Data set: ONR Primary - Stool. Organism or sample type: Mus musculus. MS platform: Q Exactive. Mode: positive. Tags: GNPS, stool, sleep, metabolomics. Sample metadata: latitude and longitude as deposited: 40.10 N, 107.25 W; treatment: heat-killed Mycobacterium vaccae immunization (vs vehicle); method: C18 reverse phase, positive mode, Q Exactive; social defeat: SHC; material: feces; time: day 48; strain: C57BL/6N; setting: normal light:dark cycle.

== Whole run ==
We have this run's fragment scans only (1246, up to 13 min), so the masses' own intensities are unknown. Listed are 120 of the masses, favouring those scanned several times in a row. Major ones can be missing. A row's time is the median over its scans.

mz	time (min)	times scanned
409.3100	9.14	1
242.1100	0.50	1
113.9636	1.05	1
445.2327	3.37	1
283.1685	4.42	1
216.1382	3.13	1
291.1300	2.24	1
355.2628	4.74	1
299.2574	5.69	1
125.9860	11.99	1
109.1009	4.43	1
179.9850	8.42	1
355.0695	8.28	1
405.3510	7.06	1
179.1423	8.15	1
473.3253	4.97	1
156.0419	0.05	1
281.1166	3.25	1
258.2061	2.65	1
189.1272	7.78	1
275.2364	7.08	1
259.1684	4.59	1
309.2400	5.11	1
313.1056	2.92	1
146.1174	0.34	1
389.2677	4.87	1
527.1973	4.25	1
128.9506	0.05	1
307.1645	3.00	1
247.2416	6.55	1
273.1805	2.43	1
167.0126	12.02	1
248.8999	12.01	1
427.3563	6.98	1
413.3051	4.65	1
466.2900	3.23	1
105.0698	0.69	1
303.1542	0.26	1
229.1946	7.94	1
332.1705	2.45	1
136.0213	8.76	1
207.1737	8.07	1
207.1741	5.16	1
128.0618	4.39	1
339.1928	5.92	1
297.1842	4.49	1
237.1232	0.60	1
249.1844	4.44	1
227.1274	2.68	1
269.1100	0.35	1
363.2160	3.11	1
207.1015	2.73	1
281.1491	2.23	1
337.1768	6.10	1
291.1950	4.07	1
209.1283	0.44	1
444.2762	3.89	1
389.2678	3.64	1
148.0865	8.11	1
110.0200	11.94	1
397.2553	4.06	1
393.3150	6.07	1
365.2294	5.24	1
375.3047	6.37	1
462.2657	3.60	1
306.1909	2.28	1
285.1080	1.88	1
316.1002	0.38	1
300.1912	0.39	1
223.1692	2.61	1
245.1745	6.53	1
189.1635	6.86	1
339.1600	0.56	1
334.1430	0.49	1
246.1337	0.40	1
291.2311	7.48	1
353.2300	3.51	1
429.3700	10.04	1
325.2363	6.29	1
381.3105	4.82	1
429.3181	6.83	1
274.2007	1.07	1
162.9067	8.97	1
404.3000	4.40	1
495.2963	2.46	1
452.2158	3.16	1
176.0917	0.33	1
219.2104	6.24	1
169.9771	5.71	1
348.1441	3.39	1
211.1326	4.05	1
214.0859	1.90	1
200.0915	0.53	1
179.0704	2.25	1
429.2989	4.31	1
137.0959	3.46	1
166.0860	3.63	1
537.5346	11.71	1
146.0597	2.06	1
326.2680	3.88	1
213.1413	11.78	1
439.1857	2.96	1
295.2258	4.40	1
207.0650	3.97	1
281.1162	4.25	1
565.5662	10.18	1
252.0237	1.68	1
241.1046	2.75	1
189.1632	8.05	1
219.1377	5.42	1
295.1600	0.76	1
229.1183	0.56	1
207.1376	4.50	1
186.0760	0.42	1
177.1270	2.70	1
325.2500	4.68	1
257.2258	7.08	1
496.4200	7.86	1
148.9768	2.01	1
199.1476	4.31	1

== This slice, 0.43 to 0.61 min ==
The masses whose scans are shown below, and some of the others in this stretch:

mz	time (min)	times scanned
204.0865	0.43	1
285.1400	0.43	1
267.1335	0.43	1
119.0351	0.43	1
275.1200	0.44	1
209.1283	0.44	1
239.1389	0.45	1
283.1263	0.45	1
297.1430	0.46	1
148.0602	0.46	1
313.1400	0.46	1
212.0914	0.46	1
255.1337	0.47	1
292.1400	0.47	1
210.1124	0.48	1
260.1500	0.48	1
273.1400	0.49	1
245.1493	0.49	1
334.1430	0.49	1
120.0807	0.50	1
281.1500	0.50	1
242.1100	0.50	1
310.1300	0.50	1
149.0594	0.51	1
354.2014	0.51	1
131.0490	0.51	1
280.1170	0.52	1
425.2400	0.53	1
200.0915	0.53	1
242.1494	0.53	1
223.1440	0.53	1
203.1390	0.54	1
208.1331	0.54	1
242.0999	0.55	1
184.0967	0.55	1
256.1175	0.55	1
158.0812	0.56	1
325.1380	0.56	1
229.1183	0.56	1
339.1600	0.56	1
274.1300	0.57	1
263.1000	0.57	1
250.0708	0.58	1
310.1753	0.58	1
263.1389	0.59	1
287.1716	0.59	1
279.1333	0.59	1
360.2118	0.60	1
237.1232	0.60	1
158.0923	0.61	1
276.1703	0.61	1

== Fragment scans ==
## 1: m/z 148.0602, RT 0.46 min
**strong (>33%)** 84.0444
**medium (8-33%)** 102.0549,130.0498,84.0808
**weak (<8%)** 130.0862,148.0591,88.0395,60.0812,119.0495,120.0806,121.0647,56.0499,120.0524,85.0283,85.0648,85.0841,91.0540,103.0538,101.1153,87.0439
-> Level 3: C5H9NO4 | [M+H]+ | glutamic acid or isomer | NC(CCC(=O)O)C(=O)O.
Annotated peaks:
- 148.0591 = C5H10NO4+ precursor
- 130.0498 = C5H8NO3+ (loss of H2O)
- 102.0549 = C4H8NO2+ (loss of CH2O2)
- 85.0283 = C4H5O2+ (loss of CH5NO2)
- 84.0444 = C4H6NO+ (loss of CH2O2 + H2O)
- 56.0499 = C3H6N+ (loss of C2H4O4)

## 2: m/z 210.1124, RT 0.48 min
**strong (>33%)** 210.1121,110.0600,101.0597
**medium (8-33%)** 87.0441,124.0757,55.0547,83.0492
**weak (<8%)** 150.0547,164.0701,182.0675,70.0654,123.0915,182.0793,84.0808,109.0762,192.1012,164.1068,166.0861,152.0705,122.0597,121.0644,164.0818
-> Composition C11H16NO3+; not identified further. Estimated probability 0.92.
Annotated peaks:
- 210.1121 = C11H16NO3+ precursor
- 192.1012 = C11H14NO2+ (loss of H2O)
- 166.0861 = C9H12NO2+ (loss of C2H4O)
- 164.1068 = C10H14NO+ (loss of CH2O2)
- 164.0701 = C9H10NO2+ (loss of C2H6O)
- 152.0705 = C8H10NO2+ (loss of C3H6O)
- 150.0547 = C8H8NO2+ (loss of C3H8O)
- 124.0757 = C7H10NO+ (loss of C4H6O2)
- 122.0597 = C7H8NO+ (loss of C4H8O2)
- 121.0644 = C8H9O+ (loss of C3H7NO2)
- 110.0600 = C6H8NO+
- 101.0597 = C5H9O2+
- 87.0441 = C4H7O2+
- 84.0808 = C5H10N+
- 83.0492 = C5H7O+
- 70.0654 = C4H8N+
- 55.0547 = C4H7+

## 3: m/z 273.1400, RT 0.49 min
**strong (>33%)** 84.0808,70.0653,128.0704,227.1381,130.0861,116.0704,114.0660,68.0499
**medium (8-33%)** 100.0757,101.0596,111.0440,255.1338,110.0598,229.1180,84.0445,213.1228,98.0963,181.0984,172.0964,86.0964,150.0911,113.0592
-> Low-mass fragments fit 130.0861 C6H12NO2+, 116.0704 C5H10NO2+, 101.0596 C5H9O2+, 98.0963 C6H12N+, 84.0808 C5H10N+, 84.0445 C4H6NO+, 70.0653 C4H8N+, 68.0499 C4H6N+. Often a marker: 84.0808 (lysine or pipecolate immonium), 84.0445 (glutamate or glutamine fragment), 70.0653 (proline immonium); isomers are possible.

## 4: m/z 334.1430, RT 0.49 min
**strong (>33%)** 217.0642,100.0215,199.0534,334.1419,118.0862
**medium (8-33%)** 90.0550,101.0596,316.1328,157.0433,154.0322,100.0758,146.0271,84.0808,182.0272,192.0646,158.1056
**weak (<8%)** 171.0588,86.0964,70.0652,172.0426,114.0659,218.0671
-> Losses from the precursor: H2O to 316.1328. Low-mass fragments fit 118.0862 C5H12NO2+, 114.0659 C4H8N3O+, 101.0596 C5H9O2+, 100.0758 C5H10NO+, 90.0550 C3H8NO2+, 86.0964 C5H12N+, 84.0808 C5H10N+, 70.0652 C4H8N+. Candidate ion formulas, none certain: C13H24N3O5S+, score 0.27.

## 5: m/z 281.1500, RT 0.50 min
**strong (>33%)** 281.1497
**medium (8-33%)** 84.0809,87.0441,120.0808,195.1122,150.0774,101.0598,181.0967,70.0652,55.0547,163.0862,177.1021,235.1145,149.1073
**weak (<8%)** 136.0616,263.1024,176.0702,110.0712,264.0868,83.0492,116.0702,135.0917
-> Tentative composition C14H21N2O4+. A better scan would help confirm this. Estimated probability 0.85.
Annotated peaks:
- 281.1497 = C14H21N2O4+ precursor
- 195.1122 = C10H15N2O2+ (loss of C4H6O2)
- 181.0967 = C9H13N2O2+
- 177.1021 = C10H13N2O+
- 176.0702 = C10H10NO2+
- 163.0862 = C9H11N2O+
- 149.1073 = C9H13N2+
- 135.0917 = C8H11N2+
- 120.0808 = C8H10N+
- 116.0702 = C5H10NO2+
- 101.0598 = C5H9O2+
- 87.0441 = C4H7O2+
- 84.0809 = C5H10N+
- 83.0492 = C5H7O+
- 70.0652 = C4H8N+
- 55.0547 = C4H7+

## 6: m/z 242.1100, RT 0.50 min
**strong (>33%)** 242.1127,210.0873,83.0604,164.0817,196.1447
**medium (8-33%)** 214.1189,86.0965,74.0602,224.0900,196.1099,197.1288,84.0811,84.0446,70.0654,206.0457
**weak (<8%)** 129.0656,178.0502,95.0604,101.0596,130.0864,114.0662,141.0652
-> Low-mass fragments fit 130.0864 C6H12NO2+, 129.0656 C5H9N2O2+, 114.0662 C4H8N3O+, 101.0596 C5H9O2+, 86.0965 C5H12N+, 84.0811 C5H10N+, 84.0446 C4H6NO+, 83.0604 C4H7N2+, 74.0602 C3H8NO+, 70.0654 C4H8N+. Often a marker: 86.0965 (leucine or isoleucine immonium); isomers are possible.

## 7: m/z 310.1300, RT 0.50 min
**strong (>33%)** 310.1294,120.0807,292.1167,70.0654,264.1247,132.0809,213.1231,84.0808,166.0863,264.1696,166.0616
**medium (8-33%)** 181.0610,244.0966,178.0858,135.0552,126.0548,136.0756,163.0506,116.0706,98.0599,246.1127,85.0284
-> Losses from the precursor: CH2O2 to 264.1247. Low-mass fragments fit 136.0756 C8H10NO+, 132.0809 C9H10N+, 126.0548 C6H8NO2+, 120.0807 C8H10N+, 116.0706 C5H10NO2+, 98.0599 C5H8NO+, 85.0284 C4H5O2+, 84.0808 C5H10N+, 70.0654 C4H8N+. Often a marker: 136.0756 (tyrosine immonium), 120.0807 (phenylalanine immonium), 84.0808 (lysine or pipecolate immonium); isomers are possible.

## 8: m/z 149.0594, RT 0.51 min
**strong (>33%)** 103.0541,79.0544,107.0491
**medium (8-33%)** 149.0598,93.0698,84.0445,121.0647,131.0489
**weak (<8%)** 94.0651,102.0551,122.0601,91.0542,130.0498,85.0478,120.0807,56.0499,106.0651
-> Likely formula C9H8O2 ([M+H]+, ion C9H9O2+). Estimated probability 0.97.
Annotated peaks:
- 149.0598 = C9H9O2+ precursor
- 131.0489 = C9H7O+ (loss of H2O)
- 121.0647 = C8H9O+ (loss of CO)
- 107.0491 = C7H7O+ (loss of C2H2O)
- 103.0541 = C8H7+ (loss of CH2O2)
- 93.0698 = C7H9+ (loss of C2O2)
- 91.0542 = C7H7+ (loss of C2H2O2)
- 79.0544 = C6H7+ (loss of C3H2O2)

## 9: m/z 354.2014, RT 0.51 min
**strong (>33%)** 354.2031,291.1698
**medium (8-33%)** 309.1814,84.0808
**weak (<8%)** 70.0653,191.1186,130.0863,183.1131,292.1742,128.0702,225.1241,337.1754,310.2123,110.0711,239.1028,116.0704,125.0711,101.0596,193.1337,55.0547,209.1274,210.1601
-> Tentative composition C17H28N3O5+. Estimated probability 0.64.
Annotated peaks:
- 354.2031 = C17H28N3O5+ precursor
- 337.1754 = C17H25N2O5+ (loss of NH3)
- 309.1814 = C16H25N2O4+ (loss of CH3NO)
- 291.1698 = C16H23N2O3+ (loss of CH5NO2)
- 225.1241 = C11H17N2O3+
- 191.1186 = C11H15N2O+
- 183.1131 = C9H15N2O2+
- 130.0863 = C6H12NO2+
- 128.0702 = C6H10NO2+
- 84.0808 = C5H10N+
- 70.0653 = C4H8N+

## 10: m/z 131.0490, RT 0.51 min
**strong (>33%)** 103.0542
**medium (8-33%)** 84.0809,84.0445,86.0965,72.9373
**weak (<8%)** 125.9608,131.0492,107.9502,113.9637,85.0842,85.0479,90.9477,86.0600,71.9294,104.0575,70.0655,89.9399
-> Elutes with scan 8, and the two masses fit one molecule, C9H8O2, as [M+H]+ there and [M+H-H2O]+ here. Without that clue: Losses from the precursor: CO to 103.0542. Low-mass fragments fit 103.0542 C8H7+, 84.0809 C5H10N+. Often a marker: 84.0809 (lysine or pipecolate immonium); isomers are possible.

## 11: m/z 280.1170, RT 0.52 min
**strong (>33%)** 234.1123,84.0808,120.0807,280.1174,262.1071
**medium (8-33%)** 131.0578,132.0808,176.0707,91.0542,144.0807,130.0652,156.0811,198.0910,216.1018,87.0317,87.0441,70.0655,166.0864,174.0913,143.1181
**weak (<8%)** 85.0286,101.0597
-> Composition C14H18NO5+; not identified further. Estimated probability 0.99.
Chance of each structure for C14H19NO6 [M+H-H2O]+:
- O=C(O)C(Cc1ccccc1)NCC(=O)C(O)C(O)CO 27%
- O=C(O)C(Cc1ccccc1)NCC1(O)OCC(O)C1O 11%
- none of these 62%
Annotated peaks:
- 280.1174 = C14H18NO5+ precursor
- 262.1071 = C14H16NO4+ (loss of H2O)
- 234.1123 = C13H16NO3+ (loss of CH2O2)
- 216.1018 = C13H14NO2+ (loss of CH2O2 + H2O)
- 198.0910 = C13H12NO+
- 176.0707 = C10H10NO2+
- 174.0913 = C11H12NO+
- 166.0864 = C9H12NO2+
- 156.0811 = C11H10N+
- 144.0807 = C10H10N+
- 132.0808 = C9H10N+
- 130.0652 = C9H8N+
- 120.0807 = C8H10N+
- 101.0597 = C5H9O2+
- 91.0542 = C7H7+
- 87.0441 = C4H7O2+
- 85.0286 = C4H5O2+
- 84.0808 = C5H10N+
- 70.0655 = C4H8N+

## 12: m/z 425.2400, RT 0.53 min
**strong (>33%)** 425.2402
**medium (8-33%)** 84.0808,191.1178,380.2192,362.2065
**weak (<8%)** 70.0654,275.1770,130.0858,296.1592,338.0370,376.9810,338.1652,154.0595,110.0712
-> Likely formula C20H32N4O6 ([M+H]+, ion C20H33N4O6+). Estimated probability 0.71.
Annotated peaks:
- 425.2402 = C20H33N4O6+ precursor
- 380.2192 = C19H30N3O5+ (loss of CH3NO)
- 362.2065 = C19H28N3O4+ (loss of CH5NO2)
- 296.1592 = C14H22N3O4+
- 191.1178 = C11H15N2O+
- 130.0858 = C6H12NO2+
- 110.0712 = C5H8N3+
- 84.0808 = C5H10N+
- 70.0654 = C4H8N+

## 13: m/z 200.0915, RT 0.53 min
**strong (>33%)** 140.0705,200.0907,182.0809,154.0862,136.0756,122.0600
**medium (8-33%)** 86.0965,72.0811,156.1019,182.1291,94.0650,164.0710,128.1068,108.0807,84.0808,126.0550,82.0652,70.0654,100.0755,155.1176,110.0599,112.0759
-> Composition C9H14NO4+; not identified further. Estimated probability 1.00.
Annotated peaks:
- 200.0907 = C9H14NO4+ precursor
- 182.0809 = C9H12NO3+ (loss of H2O)
- 164.0710 = C9H10NO2+ (loss of 2 H2O)
- 156.1019 = C8H14NO2+ (loss of CO2)
- 154.0862 = C8H12NO2+ (loss of CH2O2)
- 140.0705 = C7H10NO2+ (loss of C2H4O2)
- 136.0756 = C8H10NO+ (loss of CH2O2 + H2O)
- 128.1068 = C7H14NO+ (loss of C2O3)
- 126.0550 = C6H8NO2+ (loss of C3H6O2)
- 122.0600 = C7H8NO+ (loss of C2H6O3)
- 112.0759 = C6H10NO+ (loss of C3H4O3)
- 110.0599 = C6H8NO+ (loss of C3H6O3)
- 108.0807 = C7H10N+ (loss of C2H4O4)
- 100.0755 = C5H10NO+
- 94.0650 = C6H8N+
- 86.0965 = C5H12N+
- 84.0808 = C5H10N+
- 82.0652 = C5H8N+
- 72.0811 = C4H10N+
- 70.0654 = C4H8N+

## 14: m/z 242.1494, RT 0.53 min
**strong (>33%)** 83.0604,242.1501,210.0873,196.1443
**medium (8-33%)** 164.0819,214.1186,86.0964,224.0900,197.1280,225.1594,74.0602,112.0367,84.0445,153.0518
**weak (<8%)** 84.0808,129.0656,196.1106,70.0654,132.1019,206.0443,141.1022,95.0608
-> Composition C11H20N3O3+; not identified further. Estimated probability 0.99.
Chance of each structure:
- Gln-Leu, CC(C)CC(NC(=O)C(N)CCC(N)=O)C(=O)O as [M+H-H2O]+ 8%
- CC(C)CC1NC(=O)C(CCC(N)=O)NC1=O as [M+H]+ 6%
- Gln-Ile, CCC(C)C(NC(=O)C(N)CCC(N)=O)C(=O)O as [M+H-H2O]+ 3%
- none of these 83%
Annotated peaks:
- 242.1501 = C11H20N3O3+ precursor
- 214.1186 = C9H16N3O3+ (loss of C2H4)
- 197.1280 = C10H17N2O2+ (loss of CH3NO)
- 196.1443 = C10H18N3O+ (loss of CH2O2)
- 164.0819 = C8H10N3O+
- 132.1019 = C6H14NO2+
- 129.0656 = C5H9N2O2+
- 86.0964 = C5H12N+
- 84.0808 = C5H10N+
- 84.0445 = C4H6NO+
- 83.0604 = C4H7N2+
- 74.0602 = C3H8NO+
- 70.0654 = C4H8N+

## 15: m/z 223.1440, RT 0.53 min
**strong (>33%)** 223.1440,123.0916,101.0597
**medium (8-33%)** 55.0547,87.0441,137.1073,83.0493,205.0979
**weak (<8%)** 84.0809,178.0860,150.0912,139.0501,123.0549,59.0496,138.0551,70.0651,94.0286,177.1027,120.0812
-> Tentative composition C12H19N2O2+. A better scan would help confirm this. Estimated probability 0.81.
Annotated peaks:
- 223.1440 = C12H19N2O2+ precursor
- 178.0860 = C10H12NO2+ (loss of C2H7N)
- 150.0912 = C9H12NO+ (loss of C3H7NO)
- 139.0501 = C6H7N2O2+ (loss of C6H12)
- 137.1073 = C8H13N2+ (loss of C4H6O2)
- 123.0916 = C7H11N2+
- 123.0549 = C6H7N2O+
- 101.0597 = C5H9O2+
- 87.0441 = C4H7O2+
- 84.0809 = C5H10N+
- 83.0493 = C5H7O+
- 55.0547 = C4H7+

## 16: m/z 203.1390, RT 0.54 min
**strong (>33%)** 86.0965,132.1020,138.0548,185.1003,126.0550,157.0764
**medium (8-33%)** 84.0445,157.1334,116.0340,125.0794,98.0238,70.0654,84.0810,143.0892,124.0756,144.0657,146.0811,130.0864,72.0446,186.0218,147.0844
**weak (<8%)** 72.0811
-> Likely formula C9H18N2O3 ([M+H]+, ion C9H19N2O3+). Estimated probability 0.92. Class: Carboxylic acids and derivatives.
Annotated peaks:
- 157.1334 = C8H17N2O+ (loss of CH2O2)
- 146.0811 = C6H12NO3+ (loss of C3H7N)
- 144.0657 = C6H10NO3+ (loss of C3H9N)
- 132.1020 = C6H14NO2+ (loss of C3H5NO)
- 130.0864 = C6H12NO2+ (loss of C3H7NO)
- 126.0550 = C6H8NO2+
- 124.0756 = C7H10NO+
- 116.0340 = C4H6NO3+ (loss of C5H13N)
- 98.0238 = C4H4NO2+
- 86.0965 = C5H12N+
- 84.0810 = C5H10N+
- 84.0445 = C4H6NO+
- 72.0811 = C4H10N+
- 72.0446 = C3H6NO+
- 70.0654 = C4H8N+

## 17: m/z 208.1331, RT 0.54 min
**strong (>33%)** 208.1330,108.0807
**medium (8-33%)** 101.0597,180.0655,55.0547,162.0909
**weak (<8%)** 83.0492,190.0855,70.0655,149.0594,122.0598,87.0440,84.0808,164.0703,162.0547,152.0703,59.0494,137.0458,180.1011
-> Composition C12H18NO2+; not identified further. Estimated probability 1.00.
Annotated peaks:
- 208.1330 = C12H18NO2+ precursor
- 162.0909 = C10H12NO+ (loss of C2H6O)
- 149.0594 = C9H9O2+ (loss of C3H9N)
- 108.0807 = C7H10N+
- 101.0597 = C5H9O2+
- 83.0492 = C5H7O+
- 70.0655 = C4H8N+
- 55.0547 = C4H7+

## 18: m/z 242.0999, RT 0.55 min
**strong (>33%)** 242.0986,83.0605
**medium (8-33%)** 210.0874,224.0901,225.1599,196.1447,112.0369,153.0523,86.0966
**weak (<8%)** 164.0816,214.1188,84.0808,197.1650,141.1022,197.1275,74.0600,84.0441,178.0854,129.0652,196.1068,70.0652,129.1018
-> Composition C9H17NNaO5+; not identified further.

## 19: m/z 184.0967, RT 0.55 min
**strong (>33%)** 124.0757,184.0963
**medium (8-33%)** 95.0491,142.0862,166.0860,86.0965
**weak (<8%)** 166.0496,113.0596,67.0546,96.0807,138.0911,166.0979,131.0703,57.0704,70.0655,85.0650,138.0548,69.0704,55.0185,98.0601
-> Composition C9H14NO3+; not identified further. Estimated probability 1.00.
Annotated peaks:
- 184.0963 = C9H14NO3+ precursor
- 166.0860 = C9H12NO2+ (loss of H2O)
- 142.0862 = C7H12NO2+ (loss of C2H2O)
- 138.0911 = C8H12NO+ (loss of CH2O2)
- 131.0703 = C6H11O3+ (loss of C3H3N)
- 124.0757 = C7H10NO+ (loss of C2H4O2)
- 113.0596 = C6H9O2+ (loss of C3H5NO)
- 96.0807 = C6H10N+ (loss of C3H4O3)
- 95.0491 = C6H7O+ (loss of C3H7NO2)
- 86.0965 = C5H12N+ (loss of C4H2O3)
- 67.0546 = C5H7+

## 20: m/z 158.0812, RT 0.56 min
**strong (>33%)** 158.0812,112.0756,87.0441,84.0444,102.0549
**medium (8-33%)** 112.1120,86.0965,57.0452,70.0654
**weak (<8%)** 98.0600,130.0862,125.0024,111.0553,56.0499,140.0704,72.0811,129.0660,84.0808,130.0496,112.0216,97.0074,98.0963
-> Composition C7H12NO3+; not identified further. Estimated probability 1.00.
Chance of each structure:
- 2-(ethylamino)pentanedioic acid, CCNC(CCC(=O)O)C(=O)O as [M+H-H2O]+ 10%
- 1-ethyl-5-oxopyrrolidine-2-carboxylic acid, CCN1C(=O)CCC1C(=O)O as [M+H]+ 6%
- none of these 84%
Annotated peaks:
- 158.0812 = C7H12NO3+ precursor
- 140.0704 = C7H10NO2+ (loss of H2O)
- 130.0862 = C6H12NO2+ (loss of CO)
- 112.0756 = C6H10NO+ (loss of CH2O2)
- 102.0549 = C4H8NO2+ (loss of C3H4O)
- 98.0600 = C5H8NO+ (loss of C2H4O2)
- 87.0441 = C4H7O2+ (loss of C3H5NO)
- 86.0965 = C5H12N+ (loss of C2O3)
- 84.0444 = C4H6NO+ (loss of C3H6O2)
- 72.0811 = C4H10N+ (loss of C3H2O3)
- 70.0654 = C4H8N+ (loss of C3H4O3)
- 56.0499 = C3H6N+

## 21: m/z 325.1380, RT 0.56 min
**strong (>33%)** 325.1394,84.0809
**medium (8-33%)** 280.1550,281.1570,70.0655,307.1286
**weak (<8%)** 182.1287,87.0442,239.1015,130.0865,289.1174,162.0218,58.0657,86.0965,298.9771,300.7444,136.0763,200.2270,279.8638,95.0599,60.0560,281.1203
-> Tentative composition C15H21N2O6+. A better scan would help confirm this. Estimated probability 0.69.
Annotated peaks:
- 325.1394 = C15H21N2O6+ precursor
- 307.1286 = C15H19N2O5+ (loss of H2O)
- 289.1174 = C15H17N2O4+ (loss of 2 H2O)
- 239.1015 = C11H15N2O4+ (loss of C4H6O2)
- 136.0763 = C8H10NO+
- 130.0865 = C6H12NO2+
- 95.0599 = C5H7N2+
- 87.0442 = C4H7O2+
- 86.0965 = C5H12N+
- 84.0809 = C5H10N+
- 70.0655 = C4H8N+
- 58.0657 = C3H8N+

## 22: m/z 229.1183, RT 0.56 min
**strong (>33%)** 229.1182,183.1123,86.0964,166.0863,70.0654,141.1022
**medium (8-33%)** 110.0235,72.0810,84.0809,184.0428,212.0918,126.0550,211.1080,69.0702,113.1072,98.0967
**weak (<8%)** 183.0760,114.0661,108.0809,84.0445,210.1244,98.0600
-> Likely formula C10H16N2O4 ([M+H]+, ion C10H17N2O4+). Estimated probability 0.92. Class: Carboxylic acids and derivatives.
Annotated peaks:
- 229.1182 = C10H17N2O4+ precursor
- 212.0918 = C10H14NO4+ (loss of NH3)
- 211.1080 = C10H15N2O3+ (loss of H2O)
- 183.1123 = C9H15N2O2+ (loss of CH2O2)
- 183.0760 = C8H11N2O3+ (loss of C2H6O)
- 166.0863 = C9H12NO2+ (loss of CH5NO2)
- 141.1022 = C7H13N2O+ (loss of C3H4O3)
- 126.0550 = C6H8NO2+
- 113.1072 = C6H13N2+
- 110.0235 = C5H4NO2+
- 108.0809 = C7H10N+
- 98.0967 = C6H12N+
- 98.0600 = C5H8NO+
- 86.0964 = C5H12N+
- 84.0809 = C5H10N+
- 84.0445 = C4H6NO+
- 72.0810 = C4H10N+
- 70.0654 = C4H8N+
- 69.0702 = C5H9+

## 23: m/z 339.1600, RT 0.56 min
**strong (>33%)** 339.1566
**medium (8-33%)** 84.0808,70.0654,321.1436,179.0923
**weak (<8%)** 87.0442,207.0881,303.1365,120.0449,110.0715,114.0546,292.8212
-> Low-mass fragments fit 114.0546 C5H8NO2+, 87.0442 C4H7O2+, 84.0808 C5H10N+, 70.0654 C4H8N+. Often a marker: 84.0808 (lysine or pipecolate immonium), 70.0654 (proline immonium); isomers are possible.

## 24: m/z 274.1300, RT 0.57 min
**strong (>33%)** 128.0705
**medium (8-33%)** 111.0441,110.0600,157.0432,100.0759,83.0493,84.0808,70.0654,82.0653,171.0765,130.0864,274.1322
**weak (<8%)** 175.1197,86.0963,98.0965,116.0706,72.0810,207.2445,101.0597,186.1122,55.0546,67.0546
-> Low-mass fragments fit 130.0864 C6H12NO2+, 128.0705 C6H10NO2+, 116.0706 C5H10NO2+, 111.0441 C6H7O2+, 110.0600 C6H8NO+, 100.0759 C5H10NO+, 98.0965 C6H12N+, 86.0963 C5H12N+, 84.0808 C5H10N+, 83.0493 C5H7O+, 82.0653 C5H8N+, 72.0810 C4H10N+, 70.0654 C4H8N+. Often a marker: 84.0808 (lysine or pipecolate immonium), 70.0654 (proline immonium); isomers are possible.

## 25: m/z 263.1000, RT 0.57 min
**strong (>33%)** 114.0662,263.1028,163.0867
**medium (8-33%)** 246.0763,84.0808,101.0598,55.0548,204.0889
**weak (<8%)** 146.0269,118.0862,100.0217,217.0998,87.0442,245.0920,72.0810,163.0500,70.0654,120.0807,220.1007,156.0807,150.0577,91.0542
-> Low-mass fragments fit 120.0807 C8H10N+, 118.0862 C5H12NO2+, 114.0662 C4H8N3O+, 101.0598 C5H9O2+, 87.0442 C4H7O2+, 84.0808 C5H10N+, 72.0810 C4H10N+, 70.0654 C4H8N+, 55.0548 C4H7+. Often a marker: 84.0808 (lysine or pipecolate immonium); isomers are possible.

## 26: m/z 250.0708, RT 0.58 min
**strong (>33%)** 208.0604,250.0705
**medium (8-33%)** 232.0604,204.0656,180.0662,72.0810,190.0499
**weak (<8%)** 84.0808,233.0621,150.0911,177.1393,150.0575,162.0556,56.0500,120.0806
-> Likely formula C12H11NO5 ([M+H]+, ion C12H12NO5+). Estimated probability 0.83.
Annotated peaks:
- 250.0705 = C12H12NO5+ precursor
- 232.0604 = C12H10NO4+ (loss of H2O)
- 208.0604 = C10H10NO4+ (loss of C2H2O)
- 204.0656 = C11H10NO3+ (loss of CH2O2)
- 190.0499 = C10H8NO3+ (loss of C2H4O2)
- 180.0662 = C9H10NO3+ (loss of C3H2O2)
- 150.0911 = C9H12NO+ (loss of C3O4)

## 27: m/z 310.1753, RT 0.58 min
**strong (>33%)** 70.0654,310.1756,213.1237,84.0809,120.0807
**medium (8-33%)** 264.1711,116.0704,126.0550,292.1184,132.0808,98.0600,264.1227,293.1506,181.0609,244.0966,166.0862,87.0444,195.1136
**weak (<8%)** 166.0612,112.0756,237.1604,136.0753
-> Tentatively Pro-Pro-Pro, O=C(O)C1CCCN1C(=O)C1CCCN1C(=O)C1CCCN1 or a related isomer (C15H23N3O4, [M+H]+). Estimated probability 0.57.
Annotated peaks:
- 310.1756 = C15H24N3O4+ precursor
- 293.1506 = C15H21N2O4+ (loss of NH3)
- 264.1711 = C14H22N3O2+ (loss of CH2O2)
- 264.1227 = C14H18NO4+ (loss of CH6N2)
- 237.1604 = C13H21N2O2+ (loss of C2H3NO2)
- 213.1237 = C10H17N2O3+ (loss of C5H7NO)
- 195.1136 = C10H15N2O2+
- 181.0609 = C8H9N2O3+
- 166.0862 = C9H12NO2+
- 166.0612 = C7H8N3O2+
- 136.0753 = C8H10NO+
- 132.0808 = C9H10N+
- 126.0550 = C6H8NO2+
- 120.0807 = C8H10N+
- 116.0704 = C5H10NO2+
- 112.0756 = C6H10NO+
- 98.0600 = C5H8NO+
- 87.0444 = C4H7O2+
- 84.0809 = C5H10N+
- 70.0654 = C4H8N+

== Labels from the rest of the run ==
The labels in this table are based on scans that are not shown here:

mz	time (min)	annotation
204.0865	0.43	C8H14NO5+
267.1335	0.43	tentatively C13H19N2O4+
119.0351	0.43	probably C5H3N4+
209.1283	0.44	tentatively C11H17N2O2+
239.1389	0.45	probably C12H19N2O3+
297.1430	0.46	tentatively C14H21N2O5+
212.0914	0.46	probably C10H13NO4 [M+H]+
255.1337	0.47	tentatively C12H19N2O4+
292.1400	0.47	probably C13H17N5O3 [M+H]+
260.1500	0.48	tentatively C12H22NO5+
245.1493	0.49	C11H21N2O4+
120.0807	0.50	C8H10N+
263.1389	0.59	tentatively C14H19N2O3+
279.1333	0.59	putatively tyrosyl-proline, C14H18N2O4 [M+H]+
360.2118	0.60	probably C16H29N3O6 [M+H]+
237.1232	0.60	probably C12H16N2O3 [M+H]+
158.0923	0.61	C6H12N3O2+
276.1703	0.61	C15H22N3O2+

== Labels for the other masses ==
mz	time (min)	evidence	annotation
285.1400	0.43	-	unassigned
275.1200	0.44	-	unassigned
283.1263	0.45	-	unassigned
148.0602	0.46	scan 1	tentatively glutamic acid or an isomer, C5H9NO4 [M+H]+
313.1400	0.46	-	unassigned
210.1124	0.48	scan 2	C11H16NO3+
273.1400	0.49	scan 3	unassigned
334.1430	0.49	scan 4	unassigned
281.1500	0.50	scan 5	tentatively C14H21N2O4+
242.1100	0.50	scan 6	unassigned
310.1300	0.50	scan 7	unassigned
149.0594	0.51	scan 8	probably C9H8O2 [M+H]+
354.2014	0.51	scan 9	tentatively C17H28N3O5+
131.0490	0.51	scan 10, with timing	probably [M+H-H2O]+ of the molecule that gives 149.0594 (C9H8O2)
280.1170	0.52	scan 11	C14H18NO5+
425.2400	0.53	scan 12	probably C20H32N4O6 [M+H]+
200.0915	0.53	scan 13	C9H14NO4+
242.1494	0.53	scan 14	C11H20N3O3+
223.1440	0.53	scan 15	tentatively C12H19N2O2+
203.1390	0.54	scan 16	probably C9H18N2O3 [M+H]+
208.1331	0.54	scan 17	C12H18NO2+
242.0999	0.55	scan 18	probably C9H17NNaO5+
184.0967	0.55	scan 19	C9H14NO3+
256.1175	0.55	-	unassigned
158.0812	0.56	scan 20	C7H12NO3+
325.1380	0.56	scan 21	tentatively C15H21N2O6+
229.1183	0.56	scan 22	probably C10H16N2O4 [M+H]+
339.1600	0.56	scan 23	unassigned
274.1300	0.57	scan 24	unassigned
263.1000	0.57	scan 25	unassigned
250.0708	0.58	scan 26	probably C12H11NO5 [M+H]+
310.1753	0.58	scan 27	tentatively Pro-Pro-Pro or an isomer, C15H23N3O4 [M+H]+
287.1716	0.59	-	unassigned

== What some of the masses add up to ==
- At 0.51 min, 2 masses probably come from one molecule, C9H8O2: 149.0594 [M+H]+ and 131.0490 [M+H-H2O]+.